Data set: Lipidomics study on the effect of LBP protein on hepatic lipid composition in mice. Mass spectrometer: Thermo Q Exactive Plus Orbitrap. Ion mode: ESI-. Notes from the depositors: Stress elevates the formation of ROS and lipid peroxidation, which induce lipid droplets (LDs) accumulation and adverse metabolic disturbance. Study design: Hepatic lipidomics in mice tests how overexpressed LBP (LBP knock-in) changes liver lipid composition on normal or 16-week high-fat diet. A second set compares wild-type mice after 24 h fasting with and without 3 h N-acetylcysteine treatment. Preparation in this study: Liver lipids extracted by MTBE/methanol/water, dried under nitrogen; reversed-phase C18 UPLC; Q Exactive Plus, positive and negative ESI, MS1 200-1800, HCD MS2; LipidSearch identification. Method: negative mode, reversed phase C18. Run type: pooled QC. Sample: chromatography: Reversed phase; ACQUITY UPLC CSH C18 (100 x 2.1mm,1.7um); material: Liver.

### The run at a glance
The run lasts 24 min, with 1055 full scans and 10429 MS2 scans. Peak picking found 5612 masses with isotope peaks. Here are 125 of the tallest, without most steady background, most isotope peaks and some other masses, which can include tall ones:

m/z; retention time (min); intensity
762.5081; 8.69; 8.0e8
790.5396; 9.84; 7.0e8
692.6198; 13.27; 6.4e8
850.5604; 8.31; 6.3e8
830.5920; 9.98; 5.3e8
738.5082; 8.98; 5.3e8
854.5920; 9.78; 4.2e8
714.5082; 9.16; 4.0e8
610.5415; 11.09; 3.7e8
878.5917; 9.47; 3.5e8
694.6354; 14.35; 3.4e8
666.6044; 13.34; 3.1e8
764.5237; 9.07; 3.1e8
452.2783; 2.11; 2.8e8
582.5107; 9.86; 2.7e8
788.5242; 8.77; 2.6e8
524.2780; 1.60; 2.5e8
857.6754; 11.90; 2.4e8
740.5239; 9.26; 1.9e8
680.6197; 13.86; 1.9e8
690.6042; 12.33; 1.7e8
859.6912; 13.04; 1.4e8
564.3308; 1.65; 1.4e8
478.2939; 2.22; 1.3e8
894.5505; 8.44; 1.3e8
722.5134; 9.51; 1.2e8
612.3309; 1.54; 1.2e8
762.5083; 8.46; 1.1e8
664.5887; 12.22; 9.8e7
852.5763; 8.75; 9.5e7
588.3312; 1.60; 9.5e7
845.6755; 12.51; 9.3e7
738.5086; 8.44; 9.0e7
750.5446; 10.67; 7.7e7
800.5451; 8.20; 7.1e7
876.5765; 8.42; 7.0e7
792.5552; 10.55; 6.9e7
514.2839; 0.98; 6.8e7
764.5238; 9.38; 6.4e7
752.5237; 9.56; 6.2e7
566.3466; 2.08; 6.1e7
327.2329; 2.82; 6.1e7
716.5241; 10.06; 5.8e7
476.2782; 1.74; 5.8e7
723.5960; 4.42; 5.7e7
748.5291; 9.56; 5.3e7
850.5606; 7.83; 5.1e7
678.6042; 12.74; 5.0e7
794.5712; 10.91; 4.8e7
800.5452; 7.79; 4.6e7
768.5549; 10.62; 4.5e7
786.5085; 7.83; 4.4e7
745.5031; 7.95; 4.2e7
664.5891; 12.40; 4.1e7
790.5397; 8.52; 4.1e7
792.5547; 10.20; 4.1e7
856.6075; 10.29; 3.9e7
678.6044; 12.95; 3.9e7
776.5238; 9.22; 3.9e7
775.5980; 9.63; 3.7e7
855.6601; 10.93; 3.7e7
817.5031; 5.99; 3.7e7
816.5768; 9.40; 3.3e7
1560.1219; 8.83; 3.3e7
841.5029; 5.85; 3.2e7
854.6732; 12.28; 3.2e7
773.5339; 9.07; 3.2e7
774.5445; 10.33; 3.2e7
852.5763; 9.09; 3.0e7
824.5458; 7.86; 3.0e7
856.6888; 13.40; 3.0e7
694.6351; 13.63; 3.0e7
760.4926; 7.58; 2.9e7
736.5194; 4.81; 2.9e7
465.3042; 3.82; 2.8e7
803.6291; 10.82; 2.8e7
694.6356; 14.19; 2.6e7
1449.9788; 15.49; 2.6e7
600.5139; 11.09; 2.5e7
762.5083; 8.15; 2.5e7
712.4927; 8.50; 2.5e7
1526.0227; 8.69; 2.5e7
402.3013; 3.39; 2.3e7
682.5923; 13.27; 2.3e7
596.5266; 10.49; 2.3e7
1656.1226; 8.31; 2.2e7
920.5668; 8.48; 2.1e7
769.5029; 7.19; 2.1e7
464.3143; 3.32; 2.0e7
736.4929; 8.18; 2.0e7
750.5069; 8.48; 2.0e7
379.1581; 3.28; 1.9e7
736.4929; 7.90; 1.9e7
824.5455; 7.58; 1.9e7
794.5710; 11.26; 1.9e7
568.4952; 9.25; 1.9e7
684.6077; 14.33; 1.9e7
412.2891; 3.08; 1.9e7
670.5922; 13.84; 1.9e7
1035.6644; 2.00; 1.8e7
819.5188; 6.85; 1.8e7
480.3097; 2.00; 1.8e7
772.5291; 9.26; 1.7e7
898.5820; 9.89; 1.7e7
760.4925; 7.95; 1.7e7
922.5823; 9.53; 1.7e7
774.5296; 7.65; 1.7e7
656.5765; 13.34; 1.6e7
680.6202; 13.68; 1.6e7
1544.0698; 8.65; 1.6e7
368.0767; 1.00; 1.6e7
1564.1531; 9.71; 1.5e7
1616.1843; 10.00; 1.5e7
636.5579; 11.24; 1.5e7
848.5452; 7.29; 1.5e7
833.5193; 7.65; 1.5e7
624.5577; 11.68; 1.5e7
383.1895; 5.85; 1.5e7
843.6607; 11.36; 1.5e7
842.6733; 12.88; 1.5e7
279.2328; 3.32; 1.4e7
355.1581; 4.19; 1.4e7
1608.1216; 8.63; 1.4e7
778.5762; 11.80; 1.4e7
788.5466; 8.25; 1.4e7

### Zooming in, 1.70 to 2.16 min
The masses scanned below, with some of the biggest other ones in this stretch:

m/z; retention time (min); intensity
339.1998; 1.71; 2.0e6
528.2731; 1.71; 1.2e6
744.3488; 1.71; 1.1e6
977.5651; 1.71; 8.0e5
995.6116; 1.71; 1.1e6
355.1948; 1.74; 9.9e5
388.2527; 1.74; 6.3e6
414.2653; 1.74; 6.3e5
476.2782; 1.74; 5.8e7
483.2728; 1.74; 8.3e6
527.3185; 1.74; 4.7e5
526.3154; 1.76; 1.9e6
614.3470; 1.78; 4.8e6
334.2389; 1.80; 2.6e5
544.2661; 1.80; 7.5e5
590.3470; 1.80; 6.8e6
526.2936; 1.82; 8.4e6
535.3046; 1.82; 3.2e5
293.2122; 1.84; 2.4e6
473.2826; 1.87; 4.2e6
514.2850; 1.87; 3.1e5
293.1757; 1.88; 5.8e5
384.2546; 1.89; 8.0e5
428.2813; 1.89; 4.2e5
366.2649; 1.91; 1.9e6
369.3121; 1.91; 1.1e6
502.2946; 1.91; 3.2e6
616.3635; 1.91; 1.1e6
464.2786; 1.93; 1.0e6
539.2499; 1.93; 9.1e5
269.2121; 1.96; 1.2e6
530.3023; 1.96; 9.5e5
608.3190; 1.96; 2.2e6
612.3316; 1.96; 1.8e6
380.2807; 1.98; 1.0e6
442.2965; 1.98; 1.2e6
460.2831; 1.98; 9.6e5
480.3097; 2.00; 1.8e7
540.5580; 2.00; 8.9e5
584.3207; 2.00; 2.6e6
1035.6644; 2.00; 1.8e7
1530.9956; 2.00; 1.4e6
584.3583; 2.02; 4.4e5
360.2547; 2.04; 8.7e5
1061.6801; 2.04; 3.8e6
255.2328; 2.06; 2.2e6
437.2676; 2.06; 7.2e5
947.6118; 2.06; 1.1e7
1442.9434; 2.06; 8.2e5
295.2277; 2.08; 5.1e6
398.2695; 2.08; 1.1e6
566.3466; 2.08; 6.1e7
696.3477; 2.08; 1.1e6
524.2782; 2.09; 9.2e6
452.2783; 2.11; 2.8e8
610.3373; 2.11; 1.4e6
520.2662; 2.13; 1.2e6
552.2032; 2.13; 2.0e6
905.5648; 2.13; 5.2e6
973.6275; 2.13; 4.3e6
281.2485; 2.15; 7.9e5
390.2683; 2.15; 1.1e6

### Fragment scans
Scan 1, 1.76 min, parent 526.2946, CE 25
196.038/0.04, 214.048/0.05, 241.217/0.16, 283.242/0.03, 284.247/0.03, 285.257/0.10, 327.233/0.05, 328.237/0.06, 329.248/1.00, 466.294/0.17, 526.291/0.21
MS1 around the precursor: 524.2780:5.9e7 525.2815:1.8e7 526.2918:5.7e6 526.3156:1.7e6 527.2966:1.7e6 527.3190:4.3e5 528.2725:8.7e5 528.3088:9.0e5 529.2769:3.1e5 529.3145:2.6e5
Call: LPE 22:5, C27H46NO7P, [M-H]-; lysophosphatidylethanolamine by its class-specific fragments. Double-bond position and branching are not determined.
Fragment ions:
  m/z 526.291 C27H45NO7P- precursor
  m/z 329.248 C22H33O2- loss of C5H12NO5P
  m/z 327.233 C22H31O2- loss of C5H14NO5P
  m/z 241.217 C15H29O2-
  m/z 214.048 C5H13NO6P-
  m/z 196.038 C5H11NO5P-

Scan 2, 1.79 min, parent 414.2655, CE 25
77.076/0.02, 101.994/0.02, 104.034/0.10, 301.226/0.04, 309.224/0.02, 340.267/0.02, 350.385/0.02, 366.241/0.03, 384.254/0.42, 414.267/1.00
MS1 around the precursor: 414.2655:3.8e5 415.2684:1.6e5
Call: Best ion formula, uncertain: C25H36NO4-. A better scan would help confirm this.
Fragment ions:
  m/z 414.267 C25H36NO4- precursor
  m/z 384.254 C24H34NO3- loss of CH2O
  m/z 104.034 C3H6NO3-

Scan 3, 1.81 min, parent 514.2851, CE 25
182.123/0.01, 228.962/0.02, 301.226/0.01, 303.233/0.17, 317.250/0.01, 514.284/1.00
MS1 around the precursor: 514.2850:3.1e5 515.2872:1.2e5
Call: Best ion formula, uncertain: C26H44NO7S-. A better scan would help confirm this.
Candidates for C26H45NO7S [M-H]-, with the chance of each:
  CC(CCC(=O)NCCS(=O)(=O)O)C1CCC2C3(O)CCC4CC(O)CCC4(C)C3CC(O)C12C: 0.09
  taurohyocholic acid, CC(CCC(=O)NCCS(=O)(=O)O)C1CCC2C3C(O)C(O)C4CC(O)CCC4(C)C3CCC12C: 0.04
  Taurocholic acid, CC(CCC(=O)NCCS(=O)(=O)O)C1CCC2C3C(O)CC4CC(O)CCC4(C)C3CC(O)C12C: 0.04
  none of these: 0.83
Fragment ions:
  m/z 514.284 C26H44NO7S- precursor
  m/z 303.233 C20H31O2-

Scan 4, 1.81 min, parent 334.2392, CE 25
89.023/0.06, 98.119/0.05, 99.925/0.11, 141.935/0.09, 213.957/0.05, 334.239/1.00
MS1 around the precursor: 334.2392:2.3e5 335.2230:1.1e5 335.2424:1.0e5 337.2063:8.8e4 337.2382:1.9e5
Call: Best ion formula, uncertain: C20H32NO3-.

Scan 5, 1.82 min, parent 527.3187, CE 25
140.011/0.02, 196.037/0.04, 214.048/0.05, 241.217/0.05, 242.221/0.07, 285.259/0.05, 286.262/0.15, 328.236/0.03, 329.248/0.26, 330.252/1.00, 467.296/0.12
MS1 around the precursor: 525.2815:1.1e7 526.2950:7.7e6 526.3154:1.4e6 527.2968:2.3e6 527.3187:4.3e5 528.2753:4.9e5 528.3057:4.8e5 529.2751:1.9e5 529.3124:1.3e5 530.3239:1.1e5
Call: Formula candidates: C23H47N2O11-, score 0.27. The spectrum may be mixed.

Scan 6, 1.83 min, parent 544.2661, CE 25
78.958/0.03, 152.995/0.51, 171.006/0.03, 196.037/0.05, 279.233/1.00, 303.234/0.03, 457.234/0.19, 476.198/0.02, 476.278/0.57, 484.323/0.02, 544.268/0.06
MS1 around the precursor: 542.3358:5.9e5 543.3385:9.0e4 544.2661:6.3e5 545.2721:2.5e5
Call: A weak lead: LPE 18:2, C23H44NO7P, [M-H+HCOONa]-. Another ion of the same compound would help confirm this.
Fragment ions:
  m/z 544.268 C24H44NNaO9P- precursor
  m/z 476.278 C23H43NO7P- loss of CHNaO2
  m/z 457.234 C21H39NaO7P- loss of C3H5NO2
  m/z 279.233 C18H31O2-

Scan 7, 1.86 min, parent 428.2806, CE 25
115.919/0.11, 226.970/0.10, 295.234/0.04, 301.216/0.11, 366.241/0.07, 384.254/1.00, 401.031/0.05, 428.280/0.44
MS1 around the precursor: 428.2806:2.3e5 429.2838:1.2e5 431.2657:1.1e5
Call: Likely formula C26H39NO4 ([M-H]-, ion C26H38NO4-). A better scan would help confirm this.
Candidates for C26H39NO4 [M-H]-, with the chance of each:
  Antibiotic PF 1052, CCC(C)C1C(=O)C(=C(O)C2C3C(C)CC(C)CC3C=CC2C2(C)OC2C)C(=O)N1C: 0.40
  Trichobotrysin A, CCC(C)C1C(=O)C(=C(O)C2C3C(C)CCCC3C=C(C)C2C2(C)OC2C)C(=O)N1C: 0.12
  CC1=CC2CC(C)CC(C)C2C(C(O)=C2C(=O)C(C(C)C)N(C)C2=O)C1C1(C)OC1C: 0.04
  CC(C)NC(=O)CCCC=CCC1C(O)CC(O)C1C=CC(O)CCc1ccccc1: 0.04
  none of these: 0.40
Fragment ions:
  m/z 428.280 C26H38NO4- precursor
  m/z 384.254 C24H34NO3- loss of C2H4O

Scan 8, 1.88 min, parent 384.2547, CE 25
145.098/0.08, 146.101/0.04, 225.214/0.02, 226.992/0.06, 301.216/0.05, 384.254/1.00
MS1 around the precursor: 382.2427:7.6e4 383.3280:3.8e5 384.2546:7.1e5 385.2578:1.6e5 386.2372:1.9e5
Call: Comes out with scan 7, whose fragments include this mass, so it may be a piece broken off in the ion source. Going by this scan only: Composition C24H34NO3-; not identified further. May be an in-source fragment.

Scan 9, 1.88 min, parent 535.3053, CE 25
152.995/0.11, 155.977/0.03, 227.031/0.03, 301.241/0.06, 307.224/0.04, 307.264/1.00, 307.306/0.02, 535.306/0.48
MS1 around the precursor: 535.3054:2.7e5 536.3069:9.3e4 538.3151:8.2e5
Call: A weak lead: LPG 20:2, C26H49O9P, [M-H]-.
Fragment ions:
  m/z 535.306 C26H48O9P- precursor
  m/z 307.264 C20H35O2-
  m/z 152.995 C3H6O5P-

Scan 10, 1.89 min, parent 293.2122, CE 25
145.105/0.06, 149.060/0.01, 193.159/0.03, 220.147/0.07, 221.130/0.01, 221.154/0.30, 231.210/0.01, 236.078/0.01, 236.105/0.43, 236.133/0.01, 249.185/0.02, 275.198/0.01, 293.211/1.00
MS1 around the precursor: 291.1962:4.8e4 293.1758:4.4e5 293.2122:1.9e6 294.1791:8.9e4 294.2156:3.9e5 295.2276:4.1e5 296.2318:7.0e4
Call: Best ion formula, uncertain: C18H29O3-. The call may need more than this one scan.

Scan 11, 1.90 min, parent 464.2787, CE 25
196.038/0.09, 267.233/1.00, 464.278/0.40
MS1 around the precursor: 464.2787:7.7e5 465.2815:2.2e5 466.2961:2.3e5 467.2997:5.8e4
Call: Probably LPE 17:1, C22H44NO7P, as [M-H]-.
Fragment ions:
  m/z 464.278 C22H43NO7P- precursor
  m/z 267.233 C17H31O2- loss of C5H12NO5P
  m/z 196.038 C5H11NO5P-

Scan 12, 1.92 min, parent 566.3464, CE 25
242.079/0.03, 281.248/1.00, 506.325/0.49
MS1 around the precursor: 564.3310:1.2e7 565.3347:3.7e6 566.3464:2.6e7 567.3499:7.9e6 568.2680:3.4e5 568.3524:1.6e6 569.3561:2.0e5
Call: Likely formula C26H52NO7P ([M+HCOO]-, ion C27H53NO9P-). Likely class: Glycerophospholipids.
Fragment ions:
  m/z 506.325 C25H49NO7P- loss of C2H4O2
  m/z 281.248 C18H33O2-

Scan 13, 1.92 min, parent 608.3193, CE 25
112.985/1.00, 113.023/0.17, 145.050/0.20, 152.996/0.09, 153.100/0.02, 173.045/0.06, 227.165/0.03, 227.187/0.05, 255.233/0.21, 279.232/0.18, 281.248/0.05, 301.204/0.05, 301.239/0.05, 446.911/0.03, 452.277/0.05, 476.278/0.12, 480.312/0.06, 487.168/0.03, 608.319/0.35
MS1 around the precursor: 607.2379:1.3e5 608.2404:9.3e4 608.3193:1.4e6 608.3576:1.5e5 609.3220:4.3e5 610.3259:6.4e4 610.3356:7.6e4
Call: Composition C26H52NNaO11P-; not identified further. Another ion of the same compound would help confirm this.
Fragment ions:
  m/z 608.319 C26H52NNaO11P- precursor
  m/z 476.278 C23H43NO7P-
  m/z 281.248 C18H33O2-
  m/z 279.232 C18H31O2-
  m/z 255.233 C16H31O2-
  m/z 173.045 C7H9O5-
  m/z 145.050 C6H9O4-
  m/z 113.023 C5H5O3-
  m/z 112.985 C2H2NaO4-

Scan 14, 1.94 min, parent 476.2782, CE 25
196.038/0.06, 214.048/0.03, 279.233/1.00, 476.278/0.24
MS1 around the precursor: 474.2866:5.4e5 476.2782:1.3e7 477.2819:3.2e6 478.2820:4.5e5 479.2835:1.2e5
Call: Comes out with scan 6, and together they fit one molecule, C23H44NO7P, as [M-H+HCOONa]- there and [M-H]- here. So this ion is probably C23H43NO7P-.
Fragment ions:
  m/z 476.278 C23H43NO7P- precursor
  m/z 279.233 C18H31O2- loss of C5H12NO5P
  m/z 196.038 C5H11NO5P-

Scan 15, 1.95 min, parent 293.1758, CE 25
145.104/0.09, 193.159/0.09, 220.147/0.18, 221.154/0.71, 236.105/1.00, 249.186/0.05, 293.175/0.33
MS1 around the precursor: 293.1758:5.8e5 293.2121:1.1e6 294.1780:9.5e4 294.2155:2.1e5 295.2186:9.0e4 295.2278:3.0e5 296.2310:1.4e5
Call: Likely formula C17H26O4 ([M-H]-, ion C17H25O4-).
Candidates for C17H26O4 [M-H]-, with the chance of each:
  CC(C)(C)C1=CC(O)(CCC(=O)O)C=C(C(C)(C)C)C1=O: 0.36
  CCOC(=O)C1=CC(O)(C(C)(C)C)C(=O)C(C(C)(C)C)=C1: 0.04
  (3,5-ditert-butyl-4-hydroxyphenyl) 3-hydroxypropanoate, CC(C)(C)c1cc(OC(=O)CCO)cc(C(C)(C)C)c1O: 0.04
  none of these: 0.56
Fragment ions:
  m/z 293.175 C17H25O4- precursor
  m/z 249.186 C16H25O2- loss of CO2
  m/z 236.105 C13H16O4-•
  m/z 221.154 C14H21O2- loss of C3H4O2
  m/z 220.147 C14H20O2-•
  m/z 193.159 C13H21O- loss of C4H4O3

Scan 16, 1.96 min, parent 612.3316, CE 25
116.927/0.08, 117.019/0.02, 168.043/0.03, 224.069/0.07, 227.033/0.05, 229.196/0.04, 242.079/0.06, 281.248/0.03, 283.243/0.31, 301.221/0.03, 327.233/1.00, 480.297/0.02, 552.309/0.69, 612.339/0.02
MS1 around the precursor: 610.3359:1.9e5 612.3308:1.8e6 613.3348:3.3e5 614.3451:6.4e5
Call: LPC 22:6, C30H50NO7P, [M+HCOO]-; lysophosphatidylcholine by its class-specific fragments.
Fragment ions:
  m/z 552.309 C29H47NO7P- loss of C2H4O2
  m/z 327.233 C22H31O2-
  m/z 283.243 C21H31-
  m/z 242.079 C7H17NO6P-
  m/z 229.196 C17H25-
  m/z 227.033 C6H12O7P-
  m/z 224.069 C7H15NO5P-

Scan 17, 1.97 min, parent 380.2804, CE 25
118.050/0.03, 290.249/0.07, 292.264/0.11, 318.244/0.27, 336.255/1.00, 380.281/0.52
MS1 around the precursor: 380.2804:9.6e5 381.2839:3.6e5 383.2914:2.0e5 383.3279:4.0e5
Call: Likely formula C22H39NO4 ([M-H]-, ion C22H38NO4-).
Fragment ions:
  m/z 380.281 C22H38NO4- precursor
  m/z 336.255 C20H34NO3- loss of C2H4O
  m/z 318.244 C20H32NO2- loss of C2H6O2
  m/z 292.264 C19H34NO- loss of C3H4O3
  m/z 290.249 C19H32NO- loss of C3H6O3

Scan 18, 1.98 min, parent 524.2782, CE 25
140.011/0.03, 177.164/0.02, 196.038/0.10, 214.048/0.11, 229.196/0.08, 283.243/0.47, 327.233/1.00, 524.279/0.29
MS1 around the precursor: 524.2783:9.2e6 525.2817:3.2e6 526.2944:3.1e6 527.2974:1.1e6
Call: LPE 22:6, C27H44NO7P, [M-H]-; lysophosphatidylethanolamine by its class-specific fragments. The chain is known only by its carbons and double bonds.
Fragment ions:
  m/z 524.279 C27H43NO7P- precursor
  m/z 327.233 C22H31O2- loss of C5H12NO5P
  m/z 283.243 C21H31-
  m/z 229.196 C17H25-
  m/z 214.048 C5H13NO6P-
  m/z 196.038 C5H11NO5P-

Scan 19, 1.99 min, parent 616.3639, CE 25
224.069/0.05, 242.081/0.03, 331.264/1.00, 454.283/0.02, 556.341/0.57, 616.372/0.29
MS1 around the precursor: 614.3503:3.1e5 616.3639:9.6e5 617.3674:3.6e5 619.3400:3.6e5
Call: lysophosphatidylcholine; LPC 22:4; C30H54NO7P; [M+HCOO]-. The chain is known only by its carbons and double bonds.
Fragment ions:
  m/z 556.341 C29H51NO7P- loss of C2H4O2
  m/z 331.264 C22H35O2-
  m/z 224.069 C7H15NO5P-

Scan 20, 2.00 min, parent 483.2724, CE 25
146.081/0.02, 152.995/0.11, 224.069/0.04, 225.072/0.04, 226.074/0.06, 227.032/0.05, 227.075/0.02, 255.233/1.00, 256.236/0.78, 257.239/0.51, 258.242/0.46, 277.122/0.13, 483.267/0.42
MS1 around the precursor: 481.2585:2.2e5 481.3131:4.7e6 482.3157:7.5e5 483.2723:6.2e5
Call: Lipid: LPG 16:0 (C22H45O9P, [M-H]-). The spectrum gives chain length, not branching or attachment site.
Fragment ions:
  m/z 483.267 C22H44O9P- precursor
  m/z 255.233 C16H31O2-
  m/z 227.032 C6H12O7P-
  m/z 152.995 C3H6O5P-

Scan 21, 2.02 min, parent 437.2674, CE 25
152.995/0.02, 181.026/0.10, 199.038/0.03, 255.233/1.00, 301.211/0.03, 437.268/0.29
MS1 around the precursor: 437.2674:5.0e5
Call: Likely formula C21H43O7P ([M-H]-, ion C21H42O7P-). Likely class: Glycerophospholipids.
Candidates for C21H43O7P [M-H]-, with the chance of each:
  CCCCCCCCCCCCCCCC(=O)OCC(O)COP(=O)(O)OCC: 0.50
  CCCCCCCCCCCCCCCC(=O)OCC(O)COP(=O)(OC)OC: 0.10
  CCCCCCCCCCCCCCCC(=O)OC(CO)COP(=O)(O)OCC (in silico): 0.04
  none of these: 0.36
Fragment ions:
  m/z 437.268 C21H42O7P- precursor
  m/z 255.233 C16H31O2- loss of C5H11O5P
  m/z 181.026 C5H10O5P-

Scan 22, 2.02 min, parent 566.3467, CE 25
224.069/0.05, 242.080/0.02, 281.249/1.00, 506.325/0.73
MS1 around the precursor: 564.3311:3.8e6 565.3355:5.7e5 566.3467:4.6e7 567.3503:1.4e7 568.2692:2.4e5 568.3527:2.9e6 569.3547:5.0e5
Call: LPC 18:1, C26H52NO7P, [M+HCOO]-; lysophosphatidylcholine by its class-specific fragments.
Fragment ions:
  m/z 506.325 C25H49NO7P- loss of C2H4O2
  m/z 281.249 C18H33O2-
  m/z 224.069 C7H15NO5P-

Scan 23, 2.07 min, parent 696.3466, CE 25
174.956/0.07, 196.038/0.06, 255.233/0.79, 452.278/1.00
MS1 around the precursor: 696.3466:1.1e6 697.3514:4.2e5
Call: Formula candidates: C39H49F3N3O3S-, score 0.31.

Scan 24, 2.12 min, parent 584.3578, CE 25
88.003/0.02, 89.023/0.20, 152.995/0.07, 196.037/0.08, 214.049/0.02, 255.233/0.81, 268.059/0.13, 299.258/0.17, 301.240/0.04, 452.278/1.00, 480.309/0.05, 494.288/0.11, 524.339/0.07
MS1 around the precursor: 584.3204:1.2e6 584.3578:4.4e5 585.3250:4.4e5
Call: Best ion formula, uncertain: C27H55NO10P-. Another ion of the same compound would help confirm this. The spectrum may be mixed.
Fragment ions:
  m/z 494.288 C23H45NO8P- loss of C4H10O2
  m/z 480.309 C23H47NO7P- loss of C4H8O3
  m/z 452.278 C21H43NO7P- loss of C6H12O3
  m/z 299.258 C18H35O3-
  m/z 268.059 C8H15NO7P-
  m/z 255.233 C16H31O2-
  m/z 196.037 C5H11NO5P-
  m/z 152.995 C3H6O5P-

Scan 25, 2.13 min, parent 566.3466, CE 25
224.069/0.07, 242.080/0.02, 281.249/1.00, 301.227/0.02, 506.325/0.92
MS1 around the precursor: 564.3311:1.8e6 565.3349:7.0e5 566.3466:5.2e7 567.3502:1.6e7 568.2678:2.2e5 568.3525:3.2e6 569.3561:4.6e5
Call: LPC 18:1, C26H52NO7P, [M+HCOO]-; lysophosphatidylcholine by its class-specific fragments. The chain is known only by its carbons and double bonds.
Fragment ions:
  m/z 506.325 C25H49NO7P- loss of C2H4O2
  m/z 281.249 C18H33O2-
  m/z 224.069 C7H15NO5P-

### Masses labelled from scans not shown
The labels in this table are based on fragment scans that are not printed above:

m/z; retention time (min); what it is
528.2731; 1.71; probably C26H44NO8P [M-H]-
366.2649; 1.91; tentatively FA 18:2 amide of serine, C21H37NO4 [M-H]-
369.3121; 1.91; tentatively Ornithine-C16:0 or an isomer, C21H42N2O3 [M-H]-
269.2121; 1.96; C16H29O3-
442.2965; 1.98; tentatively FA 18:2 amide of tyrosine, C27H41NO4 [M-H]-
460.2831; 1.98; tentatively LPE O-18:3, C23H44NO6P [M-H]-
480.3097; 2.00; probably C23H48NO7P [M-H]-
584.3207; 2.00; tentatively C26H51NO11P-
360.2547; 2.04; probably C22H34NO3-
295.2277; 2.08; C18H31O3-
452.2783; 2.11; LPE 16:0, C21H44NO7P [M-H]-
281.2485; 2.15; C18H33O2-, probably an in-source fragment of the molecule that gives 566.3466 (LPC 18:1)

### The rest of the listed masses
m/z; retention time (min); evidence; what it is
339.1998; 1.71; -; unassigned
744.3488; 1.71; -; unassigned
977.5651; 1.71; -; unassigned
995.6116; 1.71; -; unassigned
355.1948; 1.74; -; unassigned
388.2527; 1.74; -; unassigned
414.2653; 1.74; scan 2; tentatively C25H36NO4-
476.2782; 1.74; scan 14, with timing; probably [M-H]- of the molecule that gives 544.2661 (tentatively LPE 18:2)
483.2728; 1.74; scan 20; LPG 16:0, C22H45O9P [M-H]-
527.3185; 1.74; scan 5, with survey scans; probably an isotope peak of 526.3154
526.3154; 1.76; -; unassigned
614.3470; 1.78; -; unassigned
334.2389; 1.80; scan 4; tentatively C20H32NO3-
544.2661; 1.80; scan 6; tentatively LPE 18:2, C23H44NO7P [M-H+HCOONa]-
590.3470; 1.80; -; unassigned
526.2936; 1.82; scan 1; LPE 22:5, C27H46NO7P [M-H]-
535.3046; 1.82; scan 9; tentatively LPG 20:2, C26H49O9P [M-H]-
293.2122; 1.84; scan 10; tentatively C18H29O3-
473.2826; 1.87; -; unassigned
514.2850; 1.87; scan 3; tentatively C26H44NO7S-
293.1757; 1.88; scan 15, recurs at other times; probably C17H26O4 [M-H]- (perhaps background, or a peak's tail)
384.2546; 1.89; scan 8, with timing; C24H34NO3-, probably an in-source fragment of the molecule that gives 428.2813 (C26H39NO4)
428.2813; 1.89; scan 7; probably C26H39NO4 [M-H]-
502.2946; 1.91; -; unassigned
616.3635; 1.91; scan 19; LPC 22:4, C30H54NO7P [M+HCOO]-
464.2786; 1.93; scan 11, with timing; likely LPE 17:1, C22H44NO7P [M-H]-, often an added standard, though it may just be [M+Na-2H]- of the molecule that gives 442.2965 (tentatively FA 18:2 amide of tyrosine)
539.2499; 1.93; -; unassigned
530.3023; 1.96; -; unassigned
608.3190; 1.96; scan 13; probably C26H52NNaO11P-
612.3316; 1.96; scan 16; LPC 22:6, C30H50NO7P [M+HCOO]-
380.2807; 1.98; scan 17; probably C22H39NO4 [M-H]-
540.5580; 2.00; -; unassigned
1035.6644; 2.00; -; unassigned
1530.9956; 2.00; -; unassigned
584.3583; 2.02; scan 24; tentatively C27H55NO10P- (the spectrum may be mixed)
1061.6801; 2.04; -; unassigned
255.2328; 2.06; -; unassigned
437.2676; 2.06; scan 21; probably C21H43O7P [M-H]-
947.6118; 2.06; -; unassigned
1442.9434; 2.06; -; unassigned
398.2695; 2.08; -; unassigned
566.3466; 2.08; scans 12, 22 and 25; LPC 18:1, C26H52NO7P [M+HCOO]-
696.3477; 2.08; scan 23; unassigned
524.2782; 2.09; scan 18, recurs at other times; LPE 22:6, C27H44NO7P [M-H]- (perhaps background, or a peak's tail)
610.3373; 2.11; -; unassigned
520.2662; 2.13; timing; probably [M-H+HCOONa]- of the molecule that gives 452.2783 (LPE 16:0)
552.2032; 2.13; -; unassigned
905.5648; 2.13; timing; probably [2M-H]- of the molecule that gives 452.2783 (LPE 16:0)
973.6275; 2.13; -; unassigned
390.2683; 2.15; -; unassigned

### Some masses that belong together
- At 1.80 min, 2 masses probably come from one molecule, tentatively LPE 18:2 (C23H44NO7P): 544.2661 [M-H+HCOONa]- and 476.2782 [M-H]-.
- At 1.89 min, 2 masses probably come from one molecule, C26H39NO4: 428.2813 [M-H]- and 384.2546 fragment.
- At 2.08 min, 2 masses probably come from one molecule, LPC 18:1 (C26H52NO7P): 566.3466 [M+HCOO]- and 281.2485 fragment.
- At 2.11 min, 3 masses probably come from one molecule, LPE 16:0 (C21H44NO7P): 452.2783 [M-H]-, 520.2662 [M-H+HCOONa]- and 905.5648 [2M-H]-.